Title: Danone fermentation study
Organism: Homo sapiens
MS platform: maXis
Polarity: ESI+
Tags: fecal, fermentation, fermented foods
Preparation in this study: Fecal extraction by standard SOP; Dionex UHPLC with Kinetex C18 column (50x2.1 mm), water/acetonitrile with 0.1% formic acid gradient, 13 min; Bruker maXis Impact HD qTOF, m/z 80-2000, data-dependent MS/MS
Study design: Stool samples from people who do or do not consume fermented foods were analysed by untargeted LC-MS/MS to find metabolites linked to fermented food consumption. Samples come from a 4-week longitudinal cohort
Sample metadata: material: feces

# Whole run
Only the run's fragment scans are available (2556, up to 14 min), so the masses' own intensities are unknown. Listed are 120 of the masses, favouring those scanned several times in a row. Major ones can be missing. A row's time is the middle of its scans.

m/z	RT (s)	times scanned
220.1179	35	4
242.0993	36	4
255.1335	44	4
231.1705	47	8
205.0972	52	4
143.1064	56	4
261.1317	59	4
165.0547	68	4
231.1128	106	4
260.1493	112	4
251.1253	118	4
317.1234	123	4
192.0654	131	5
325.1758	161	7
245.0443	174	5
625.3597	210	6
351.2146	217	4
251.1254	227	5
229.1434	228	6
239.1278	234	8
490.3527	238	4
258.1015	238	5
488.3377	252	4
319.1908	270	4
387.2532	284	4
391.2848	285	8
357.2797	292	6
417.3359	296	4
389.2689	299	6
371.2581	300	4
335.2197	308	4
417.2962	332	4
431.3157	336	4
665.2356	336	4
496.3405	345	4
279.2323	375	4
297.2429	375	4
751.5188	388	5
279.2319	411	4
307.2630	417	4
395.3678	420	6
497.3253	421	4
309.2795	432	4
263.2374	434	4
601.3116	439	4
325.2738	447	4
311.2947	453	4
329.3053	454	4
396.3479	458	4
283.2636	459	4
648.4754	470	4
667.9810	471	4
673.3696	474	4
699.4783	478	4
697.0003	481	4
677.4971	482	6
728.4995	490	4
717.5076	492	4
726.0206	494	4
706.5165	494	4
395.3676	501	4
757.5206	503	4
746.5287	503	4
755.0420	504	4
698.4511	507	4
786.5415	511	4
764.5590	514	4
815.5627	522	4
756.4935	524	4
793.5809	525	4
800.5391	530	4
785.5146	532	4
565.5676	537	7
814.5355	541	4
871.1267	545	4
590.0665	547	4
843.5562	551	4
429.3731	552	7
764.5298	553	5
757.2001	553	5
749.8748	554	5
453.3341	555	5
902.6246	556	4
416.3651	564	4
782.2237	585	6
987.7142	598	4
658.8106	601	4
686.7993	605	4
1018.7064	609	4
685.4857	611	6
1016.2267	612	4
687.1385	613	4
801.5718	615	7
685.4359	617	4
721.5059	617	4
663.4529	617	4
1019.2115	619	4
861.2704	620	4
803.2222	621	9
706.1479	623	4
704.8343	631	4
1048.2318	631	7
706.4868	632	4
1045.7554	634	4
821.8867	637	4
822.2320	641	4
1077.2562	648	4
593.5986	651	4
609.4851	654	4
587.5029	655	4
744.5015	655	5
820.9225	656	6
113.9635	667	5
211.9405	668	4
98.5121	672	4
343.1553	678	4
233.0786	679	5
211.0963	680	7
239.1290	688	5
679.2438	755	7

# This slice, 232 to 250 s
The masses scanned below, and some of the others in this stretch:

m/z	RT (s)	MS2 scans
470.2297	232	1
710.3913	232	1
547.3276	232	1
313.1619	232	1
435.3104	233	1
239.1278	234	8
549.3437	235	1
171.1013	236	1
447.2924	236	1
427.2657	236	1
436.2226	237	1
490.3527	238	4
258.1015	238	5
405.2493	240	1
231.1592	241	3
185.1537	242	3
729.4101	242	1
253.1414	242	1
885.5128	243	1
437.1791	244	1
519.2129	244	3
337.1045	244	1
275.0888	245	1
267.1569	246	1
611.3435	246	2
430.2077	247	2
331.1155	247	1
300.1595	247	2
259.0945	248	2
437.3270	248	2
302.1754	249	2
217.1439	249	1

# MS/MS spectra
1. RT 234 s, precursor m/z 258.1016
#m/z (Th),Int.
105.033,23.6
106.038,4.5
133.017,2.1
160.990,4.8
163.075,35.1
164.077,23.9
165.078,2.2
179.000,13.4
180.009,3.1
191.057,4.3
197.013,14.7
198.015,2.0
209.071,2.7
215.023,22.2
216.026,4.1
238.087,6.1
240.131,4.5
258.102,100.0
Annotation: Probably not a sample metabolite as such: calcium adduct ion, CaC10H20NO4+. Estimated probability 0.52.

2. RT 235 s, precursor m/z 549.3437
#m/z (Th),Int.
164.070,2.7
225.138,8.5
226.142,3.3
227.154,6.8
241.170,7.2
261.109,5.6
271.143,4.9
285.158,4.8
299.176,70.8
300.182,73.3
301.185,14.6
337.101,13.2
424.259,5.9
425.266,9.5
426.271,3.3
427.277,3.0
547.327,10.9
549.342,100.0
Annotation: Likely formula C32H44N4O4 ([M+H]+, ion C32H45N4O4+). This scan alone may not settle the call. Estimated probability 0.86.
Annotated peaks: 225.138 = C15H17N2+; 227.154 = C15H19N2+; 241.170 = C16H21N2+; 271.143 = C16H19N2O2+; 299.176 = C18H23N2O2+; 300.182 = C18H24N2O2+•; 424.259 = C25H34N3O3+; 425.266 = C25H35N3O3+•; 549.342 = precursor

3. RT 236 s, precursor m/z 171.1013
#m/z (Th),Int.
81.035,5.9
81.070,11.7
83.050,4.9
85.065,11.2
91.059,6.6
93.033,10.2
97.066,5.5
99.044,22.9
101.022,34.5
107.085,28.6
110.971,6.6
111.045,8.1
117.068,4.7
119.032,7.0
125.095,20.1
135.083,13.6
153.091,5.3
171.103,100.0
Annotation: Likely formula C9H14O3 ([M+H]+, ion C9H15O3+). This scan alone may not settle the call. Estimated probability 0.82.
Candidates for C9H14O3 [M+H]+, with the chance of each: 4-methoxy-2-propyl-2,3-dihydropyran-6-one, CCCC1CC(OC)=CC(=O)O1 (0.10); not listed (0.90)
Annotated peaks: 81.070 = C6H9+ loss of C3H6O3; 83.050 = C5H7O+ loss of C4H8O2; 85.065 = C5H9O+ loss of C4H6O2; 93.033 = C6H5O+; 99.044 = C5H7O2+ loss of C4H8O; 107.085 = C8H11+ loss of CH2O2 + H2O; 111.045 = C6H7O2+ loss of C3H8O; 125.095 = C8H13O+ loss of CH2O2; 153.091 = C9H13O2+ loss of H2O; 171.103 = precursor

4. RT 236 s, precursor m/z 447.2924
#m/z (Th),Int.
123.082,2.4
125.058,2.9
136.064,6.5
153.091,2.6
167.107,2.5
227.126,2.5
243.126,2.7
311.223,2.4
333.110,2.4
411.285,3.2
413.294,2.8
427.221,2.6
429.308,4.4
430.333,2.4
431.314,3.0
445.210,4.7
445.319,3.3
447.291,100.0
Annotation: Tentative composition C21H44NaO8+. Another ion of the same compound would help confirm this.

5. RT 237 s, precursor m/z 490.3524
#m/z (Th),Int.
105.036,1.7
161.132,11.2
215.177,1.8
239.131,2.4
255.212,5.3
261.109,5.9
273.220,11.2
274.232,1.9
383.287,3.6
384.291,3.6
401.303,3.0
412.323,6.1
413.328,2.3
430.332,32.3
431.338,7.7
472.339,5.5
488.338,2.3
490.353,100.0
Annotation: Likely formula C29H47NO5 ([M+H]+, ion C29H48NO5+). Estimated probability 0.90. Class: Steroids and steroid derivatives.
Annotated peaks: 161.132 = C12H17+; 273.220 = C19H29O+; 384.291 = C25H38NO2+; 401.303 = C26H41O3+ loss of C3H7NO2; 430.332 = C27H44NO3+ loss of C2H4O2; 490.353 = precursor

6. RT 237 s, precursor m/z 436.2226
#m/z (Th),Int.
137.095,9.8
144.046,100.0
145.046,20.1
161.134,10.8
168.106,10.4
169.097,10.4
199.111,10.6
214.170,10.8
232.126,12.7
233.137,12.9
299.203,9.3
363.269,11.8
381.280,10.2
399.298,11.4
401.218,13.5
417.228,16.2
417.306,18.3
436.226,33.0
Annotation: Tentative composition C25H30N3O4+. This scan alone may not settle the call.

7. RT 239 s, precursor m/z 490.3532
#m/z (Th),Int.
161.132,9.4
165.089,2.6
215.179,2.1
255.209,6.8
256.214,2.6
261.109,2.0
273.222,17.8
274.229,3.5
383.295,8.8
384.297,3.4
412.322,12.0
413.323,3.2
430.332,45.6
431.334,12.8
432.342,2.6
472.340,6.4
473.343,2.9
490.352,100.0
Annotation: Likely formula C29H47NO5 ([M+H]+, ion C29H48NO5+). Estimated probability 0.94.
Candidates for C29H47NO5 [M+H]+, with the chance of each: CC(=O)OC1CC(CO)CNC12OC1CC3C4CCC5CC(O)CCC5(C)C4CCC3(C)C1C2C (in silico) (0.15); CC(=O)OC1CCC2(C)C(CCC3C2CCC2(C)C3CC3OC4(NCC(CO)CC4O)C(C)C32)C1 (in silico) (0.03); not listed (0.82)
Annotated peaks: 161.132 = C12H17+; 215.179 = C16H23+; 255.209 = C19H27+; 273.222 = C19H29O+; 383.295 = C26H39O2+; 412.322 = C27H42NO2+ loss of C2H6O3; 430.332 = C27H44NO3+ loss of C2H4O2; 472.340 = C29H46NO4+ loss of H2O; 490.352 = precursor

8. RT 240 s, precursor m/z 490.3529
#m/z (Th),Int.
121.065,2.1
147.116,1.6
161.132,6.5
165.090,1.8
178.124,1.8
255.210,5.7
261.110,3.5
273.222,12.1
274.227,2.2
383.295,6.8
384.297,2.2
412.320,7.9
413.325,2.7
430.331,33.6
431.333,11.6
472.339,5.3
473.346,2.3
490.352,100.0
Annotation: Likely formula C29H47NO5 ([M+H]+, ion C29H48NO5+). Estimated probability 0.94.
Candidates for C29H47NO5 [M+H]+, with the chance of each: CC(=O)OC1CC(CO)CNC12OC1CC3C4CCC5CC(O)CCC5(C)C4CCC3(C)C1C2C (in silico) (0.15); CC(=O)OC1CCC2(C)C(CCC3C2CCC2(C)C3CC3OC4(NCC(CO)CC4O)C(C)C32)C1 (in silico) (0.03); not listed (0.82)
Annotated peaks: 121.065 = C8H9O+; 147.116 = C11H15+; 161.132 = C12H17+; 255.210 = C19H27+; 273.222 = C19H29O+; 383.295 = C26H39O2+; 412.320 = C27H42NO2+ loss of C2H6O3; 430.331 = C27H44NO3+ loss of C2H4O2; 490.352 = precursor

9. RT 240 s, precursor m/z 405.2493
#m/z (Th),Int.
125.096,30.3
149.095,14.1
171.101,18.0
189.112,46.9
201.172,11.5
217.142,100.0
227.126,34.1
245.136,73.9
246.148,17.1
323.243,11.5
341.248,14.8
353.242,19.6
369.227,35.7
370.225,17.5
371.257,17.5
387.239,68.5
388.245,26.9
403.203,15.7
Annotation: The ion is C20H37O8+. This scan alone may not settle the call.

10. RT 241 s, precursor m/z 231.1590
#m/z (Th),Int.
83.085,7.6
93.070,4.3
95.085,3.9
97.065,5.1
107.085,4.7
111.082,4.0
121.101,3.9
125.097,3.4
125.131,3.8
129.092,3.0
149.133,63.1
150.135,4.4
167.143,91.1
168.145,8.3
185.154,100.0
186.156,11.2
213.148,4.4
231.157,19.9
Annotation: Likely formula C12H22O4 ([M+H]+, ion C12H23O4+). Estimated probability 0.99.
Annotated peaks: 83.085 = C6H11+; 93.070 = C7H9+; 97.065 = C6H9O+; 107.085 = C8H11+; 149.133 = C11H17+; 167.143 = C11H19O+ loss of CH2O2 + H2O; 185.154 = C11H21O2+ loss of CH2O2; 213.148 = C12H21O3+ loss of H2O; 231.157 = precursor

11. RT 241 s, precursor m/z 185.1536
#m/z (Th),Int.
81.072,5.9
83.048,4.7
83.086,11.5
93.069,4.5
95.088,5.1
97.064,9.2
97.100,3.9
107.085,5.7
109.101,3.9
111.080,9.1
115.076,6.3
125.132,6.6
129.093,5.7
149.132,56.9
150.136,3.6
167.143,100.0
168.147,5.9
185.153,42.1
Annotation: The ion is C11H21O2+. Estimated probability 1.00. Class: Lactones.
Annotated peaks: 83.086 = C6H11+; 93.069 = C7H9+; 97.064 = C6H9O+ loss of C5H12O; 107.085 = C8H11+; 111.080 = C7H11O+ loss of C4H10O; 125.132 = C9H17+ loss of C2H4O2; 149.132 = C11H17+ loss of 2 H2O; 167.143 = C11H19O+ loss of H2O; 185.153 = precursor

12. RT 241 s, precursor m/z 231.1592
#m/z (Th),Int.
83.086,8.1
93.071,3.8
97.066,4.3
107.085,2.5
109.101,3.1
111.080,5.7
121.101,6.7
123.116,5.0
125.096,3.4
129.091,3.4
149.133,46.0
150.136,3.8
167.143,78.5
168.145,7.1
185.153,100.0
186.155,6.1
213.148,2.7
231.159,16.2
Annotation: Likely formula C12H22O4 ([M+H]+, ion C12H23O4+). Estimated probability 0.99.
Annotated peaks: 83.086 = C6H11+; 111.080 = C7H11O+; 121.101 = C9H13+; 123.116 = C9H15+; 149.133 = C11H17+; 167.143 = C11H19O+ loss of CH2O2 + H2O; 185.153 = C11H21O2+ loss of CH2O2; 231.159 = precursor

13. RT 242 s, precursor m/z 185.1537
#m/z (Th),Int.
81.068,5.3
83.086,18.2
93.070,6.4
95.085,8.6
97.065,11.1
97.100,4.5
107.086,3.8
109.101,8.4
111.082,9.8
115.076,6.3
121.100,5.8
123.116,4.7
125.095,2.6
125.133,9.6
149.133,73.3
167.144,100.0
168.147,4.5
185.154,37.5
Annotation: [M+H]+ of C11H20O2; probably delta-Undecalactone, CCCCCCC1CCCC(=O)O1 or a near isomer. Estimated probability 0.73.
Candidates, with the chance of each: delta-Undecalactone, CCCCCCC1CCCC(=O)O1 as [M+H]+ (0.12); 3S-hydroxy-undecanoic acid, CCCCCCCCC(O)CC(=O)O as [M+H-H2O]+ (0.05); gamma-Undecalactone, CCCCCCCC1CCC(=O)O1 as [M+H]+ (0.05); CCCCCCC1(C)CCC(=O)O1 as [M+H]+ (0.04); not listed (0.74)
Annotated peaks: 83.086 = C6H11+; 93.070 = C7H9+; 95.085 = C7H11+ loss of C4H10O2; 97.065 = C6H9O+ loss of C5H12O; 109.101 = C8H13+ loss of C3H8O2; 115.076 = C6H11O2+ loss of C5H10; 121.100 = C9H13+; 123.116 = C9H15+ loss of C2H6O2; 125.133 = C9H17+ loss of C2H4O2; 149.133 = C11H17+ loss of 2 H2O; 167.144 = C11H19O+ loss of H2O; 185.154 = precursor

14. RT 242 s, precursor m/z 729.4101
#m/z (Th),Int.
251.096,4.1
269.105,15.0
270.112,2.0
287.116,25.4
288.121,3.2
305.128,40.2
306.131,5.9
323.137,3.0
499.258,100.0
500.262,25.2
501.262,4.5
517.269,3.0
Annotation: Candidate ion formulas, none certain: C43H57N2O8+, score 0.10.

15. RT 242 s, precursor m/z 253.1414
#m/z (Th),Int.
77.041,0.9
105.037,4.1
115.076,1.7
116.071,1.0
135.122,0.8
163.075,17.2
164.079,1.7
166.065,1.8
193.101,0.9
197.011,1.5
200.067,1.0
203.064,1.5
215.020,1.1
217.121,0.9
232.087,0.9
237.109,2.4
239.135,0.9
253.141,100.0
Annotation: Appears at about the same time as scan 10, and the two masses fit one molecule, C12H22O4, as [M+H]+ there and [M+Na]+ here. That would make the ion C12H22NaO4+.

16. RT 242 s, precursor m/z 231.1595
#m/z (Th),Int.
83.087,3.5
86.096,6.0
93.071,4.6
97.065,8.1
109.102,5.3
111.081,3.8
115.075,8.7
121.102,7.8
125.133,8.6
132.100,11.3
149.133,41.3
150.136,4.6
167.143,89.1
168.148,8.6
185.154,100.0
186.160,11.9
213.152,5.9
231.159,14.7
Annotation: Likely formula C12H22O4 ([M+H]+, ion C12H23O4+). Estimated probability 0.98.
Annotated peaks: 97.065 = C6H9O+; 115.075 = C6H11O2+; 125.133 = C9H17+; 149.133 = C11H17+; 167.143 = C11H19O+ loss of CH2O2 + H2O; 185.154 = C11H21O2+ loss of CH2O2; 231.159 = precursor

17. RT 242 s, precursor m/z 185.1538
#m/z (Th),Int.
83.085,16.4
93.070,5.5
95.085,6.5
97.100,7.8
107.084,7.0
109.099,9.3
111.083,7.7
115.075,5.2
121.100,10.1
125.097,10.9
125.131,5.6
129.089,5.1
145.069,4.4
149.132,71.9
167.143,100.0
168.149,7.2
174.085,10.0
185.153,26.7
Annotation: [M+H]+ of C11H20O2; probably delta-Undecalactone, CCCCCCC1CCCC(=O)O1 or a near isomer. Estimated probability 0.84. Class: Lactones. This scan alone may not settle the call.
Candidates for C11H20O2 [M+H]+, with the chance of each: delta-Undecalactone, CCCCCCC1CCCC(=O)O1 (0.35); CCCCCCC1(C)CCC(=O)O1 (0.06); not listed (0.59)
Annotated peaks: 83.085 = C6H11+; 93.070 = C7H9+; 95.085 = C7H11+ loss of C4H10O2; 115.075 = C6H11O2+ loss of C5H10; 121.100 = C9H13+; 149.132 = C11H17+ loss of 2 H2O; 167.143 = C11H19O+ loss of H2O; 185.153 = precursor

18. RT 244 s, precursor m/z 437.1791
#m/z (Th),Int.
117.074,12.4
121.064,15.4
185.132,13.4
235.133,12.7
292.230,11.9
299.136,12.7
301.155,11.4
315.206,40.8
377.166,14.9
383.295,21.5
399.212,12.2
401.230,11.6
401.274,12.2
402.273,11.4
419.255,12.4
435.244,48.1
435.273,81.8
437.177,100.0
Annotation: Tentative composition C20H30NaO9+. This scan alone may not settle the call. Some main peaks are unassigned, so the spectrum may be mixed.

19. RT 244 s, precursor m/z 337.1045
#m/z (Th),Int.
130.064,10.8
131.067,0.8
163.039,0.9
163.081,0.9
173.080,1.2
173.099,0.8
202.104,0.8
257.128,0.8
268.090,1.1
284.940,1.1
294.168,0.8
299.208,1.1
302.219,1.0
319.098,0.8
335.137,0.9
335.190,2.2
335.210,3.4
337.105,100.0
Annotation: By mass alone: 130.064 C9H8N+.

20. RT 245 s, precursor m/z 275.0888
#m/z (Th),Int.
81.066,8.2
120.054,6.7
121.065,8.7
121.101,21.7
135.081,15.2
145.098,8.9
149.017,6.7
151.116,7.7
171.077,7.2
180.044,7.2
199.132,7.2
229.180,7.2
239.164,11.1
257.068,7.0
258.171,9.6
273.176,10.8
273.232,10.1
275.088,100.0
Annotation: Tentative composition C13H16NaO5+. Another ion of the same compound would help confirm this.

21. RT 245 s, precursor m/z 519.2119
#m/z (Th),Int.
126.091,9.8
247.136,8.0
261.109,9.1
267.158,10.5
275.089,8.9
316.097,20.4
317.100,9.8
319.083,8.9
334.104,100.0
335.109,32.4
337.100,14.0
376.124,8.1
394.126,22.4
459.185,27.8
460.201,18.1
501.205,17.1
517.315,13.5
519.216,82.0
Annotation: By mass alone: 126.091 C7H12NO+.

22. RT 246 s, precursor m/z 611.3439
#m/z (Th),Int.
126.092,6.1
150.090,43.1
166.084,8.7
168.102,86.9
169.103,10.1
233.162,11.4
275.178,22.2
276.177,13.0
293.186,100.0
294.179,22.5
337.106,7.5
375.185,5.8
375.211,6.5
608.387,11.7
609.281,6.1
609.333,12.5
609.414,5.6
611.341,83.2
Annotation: Likely formula C33H46N4O7 ([M+H]+, ion C33H47N4O7+). This scan alone may not settle the call. Estimated probability 0.79.
Annotated peaks: 168.102 = C9H14NO2+; 293.186 = C16H25N2O3+; 337.106 = C20H17O5+; 375.211 = C17H31N2O7+; 611.341 = precursor

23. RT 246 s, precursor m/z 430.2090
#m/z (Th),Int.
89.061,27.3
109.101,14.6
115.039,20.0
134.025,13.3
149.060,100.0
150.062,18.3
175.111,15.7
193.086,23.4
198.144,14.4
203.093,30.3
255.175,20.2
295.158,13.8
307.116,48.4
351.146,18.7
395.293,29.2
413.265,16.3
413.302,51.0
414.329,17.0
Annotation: Tentative composition C20H32NO9+. This scan alone may not settle the call.

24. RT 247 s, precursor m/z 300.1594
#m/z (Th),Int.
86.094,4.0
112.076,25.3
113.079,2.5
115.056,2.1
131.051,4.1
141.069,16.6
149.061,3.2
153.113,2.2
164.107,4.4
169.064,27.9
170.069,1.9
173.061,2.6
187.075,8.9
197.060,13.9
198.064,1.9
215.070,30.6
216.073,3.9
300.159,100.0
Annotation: Tentatively O=C(C=CC=CC=Cc1ccc(O)c(O)c1)N1CCCCC1 (C18H21NO3, [M+H]+). Estimated probability 0.54.
Candidates for C18H21NO3 [M+H]+, with the chance of each: O=C(C=CC=CC=Cc1ccc(O)c(O)c1)N1CCCCC1 (0.54); not listed (0.46)
Annotated peaks: 112.076 = C6H10NO+; 141.069 = C11H9+; 164.107 = C10H14NO+; 169.064 = C12H9O+; 187.075 = C12H11O2+; 197.060 = C13H9O2+; 215.070 = C13H11O3+ loss of C5H11N; 300.159 = precursor

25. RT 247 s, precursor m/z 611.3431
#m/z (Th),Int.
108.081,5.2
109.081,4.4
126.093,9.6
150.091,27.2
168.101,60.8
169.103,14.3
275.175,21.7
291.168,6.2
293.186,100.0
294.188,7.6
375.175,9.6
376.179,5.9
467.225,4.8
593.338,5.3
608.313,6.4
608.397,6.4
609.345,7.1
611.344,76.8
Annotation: Likely formula C33H46N4O7 ([M+H]+, ion C33H47N4O7+). This scan alone may not settle the call. Estimated probability 0.79.
Annotated peaks: 108.081 = C7H10N+; 150.091 = C9H12NO+; 168.101 = C7H12N4O+•; 275.175 = C16H23N2O2+; 293.186 = C16H25N2O3+; 611.344 = precursor

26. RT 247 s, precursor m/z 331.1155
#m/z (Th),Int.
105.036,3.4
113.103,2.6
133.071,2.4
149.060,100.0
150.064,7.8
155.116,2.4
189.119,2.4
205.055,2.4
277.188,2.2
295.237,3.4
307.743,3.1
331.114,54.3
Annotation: Likely formula C16H20O6 ([M+Na]+, ion C16H20NaO6+). This scan alone may not settle the call. Estimated probability 0.71.
Annotated peaks: 149.060 = C9H9O2+; 331.114 = precursor

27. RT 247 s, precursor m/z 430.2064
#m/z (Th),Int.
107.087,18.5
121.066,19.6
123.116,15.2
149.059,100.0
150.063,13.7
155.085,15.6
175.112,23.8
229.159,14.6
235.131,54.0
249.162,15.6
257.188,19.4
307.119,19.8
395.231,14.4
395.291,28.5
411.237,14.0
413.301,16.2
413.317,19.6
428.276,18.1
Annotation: The ion is C20H32NO9+. This scan alone may not settle the call.

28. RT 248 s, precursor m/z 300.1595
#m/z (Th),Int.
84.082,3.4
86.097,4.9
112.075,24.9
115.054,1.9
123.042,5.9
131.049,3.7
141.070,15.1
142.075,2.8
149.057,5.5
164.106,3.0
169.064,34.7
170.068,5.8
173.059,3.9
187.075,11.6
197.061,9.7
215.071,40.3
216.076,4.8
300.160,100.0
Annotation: Tentatively O=C(C=CC=CC=Cc1ccc(O)c(O)c1)N1CCCCC1 (C18H21NO3, [M+H]+). Estimated probability 0.65.
Candidates for C18H21NO3 [M+H]+, with the chance of each: O=C(C=CC=CC=Cc1ccc(O)c(O)c1)N1CCCCC1 (0.65); not listed (0.35)
Annotated peaks: 86.097 = C5H12N+; 112.075 = C6H10NO+; 115.054 = C9H7+; 131.049 = C9H7O+; 141.070 = C11H9+; 164.106 = C10H14NO+; 169.064 = C12H9O+; 173.059 = C11H9O2+; 187.075 = C12H11O2+; 215.071 = C13H11O3+ loss of C5H11N; 300.160 = precursor

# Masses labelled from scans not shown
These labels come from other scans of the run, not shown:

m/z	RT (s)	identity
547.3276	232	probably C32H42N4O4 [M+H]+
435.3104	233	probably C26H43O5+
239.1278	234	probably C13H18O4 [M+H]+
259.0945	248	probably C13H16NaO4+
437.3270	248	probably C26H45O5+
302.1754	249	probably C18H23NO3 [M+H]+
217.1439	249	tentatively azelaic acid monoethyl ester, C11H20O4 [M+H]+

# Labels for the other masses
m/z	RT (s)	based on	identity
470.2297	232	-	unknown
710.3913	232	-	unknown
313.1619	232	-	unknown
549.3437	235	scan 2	probably C32H44N4O4 [M+H]+
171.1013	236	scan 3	probably C9H14O3 [M+H]+
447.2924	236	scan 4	tentatively C21H44NaO8+
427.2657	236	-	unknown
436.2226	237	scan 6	tentatively C25H30N3O4+
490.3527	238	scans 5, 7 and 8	probably C29H47NO5 [M+H]+
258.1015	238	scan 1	probably a calcium adduct ion
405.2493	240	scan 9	probably C20H37O8+
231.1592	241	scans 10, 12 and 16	probably C12H22O4 [M+H]+
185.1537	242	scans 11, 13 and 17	likely delta-Undecalactone or an isomer, C11H20O2 [M+H]+
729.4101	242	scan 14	unknown
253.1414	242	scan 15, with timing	probably [M+Na]+ of the molecule that gives 231.1592 (C12H22O4)
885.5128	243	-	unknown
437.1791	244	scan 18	tentatively C20H30NaO9+ (the spectrum may be mixed)
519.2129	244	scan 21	unknown
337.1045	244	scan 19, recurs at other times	unknown (perhaps background, or a peak's tail)
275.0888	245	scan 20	tentatively C13H16NaO5+
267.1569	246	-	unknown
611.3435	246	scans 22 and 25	probably C33H46N4O7 [M+H]+
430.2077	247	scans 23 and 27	tentatively C20H32NO9+
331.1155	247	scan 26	probably C16H20O6 [M+Na]+
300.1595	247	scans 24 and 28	tentatively O=C(C=CC=CC=Cc1ccc(O)c(O)c1)N1CCCCC1, C18H21NO3 [M+H]+

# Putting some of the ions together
- At 241 s, 2 masses probably come from one molecule, C12H22O4: 231.1592 [M+H]+ and 253.1414 [M+Na]+.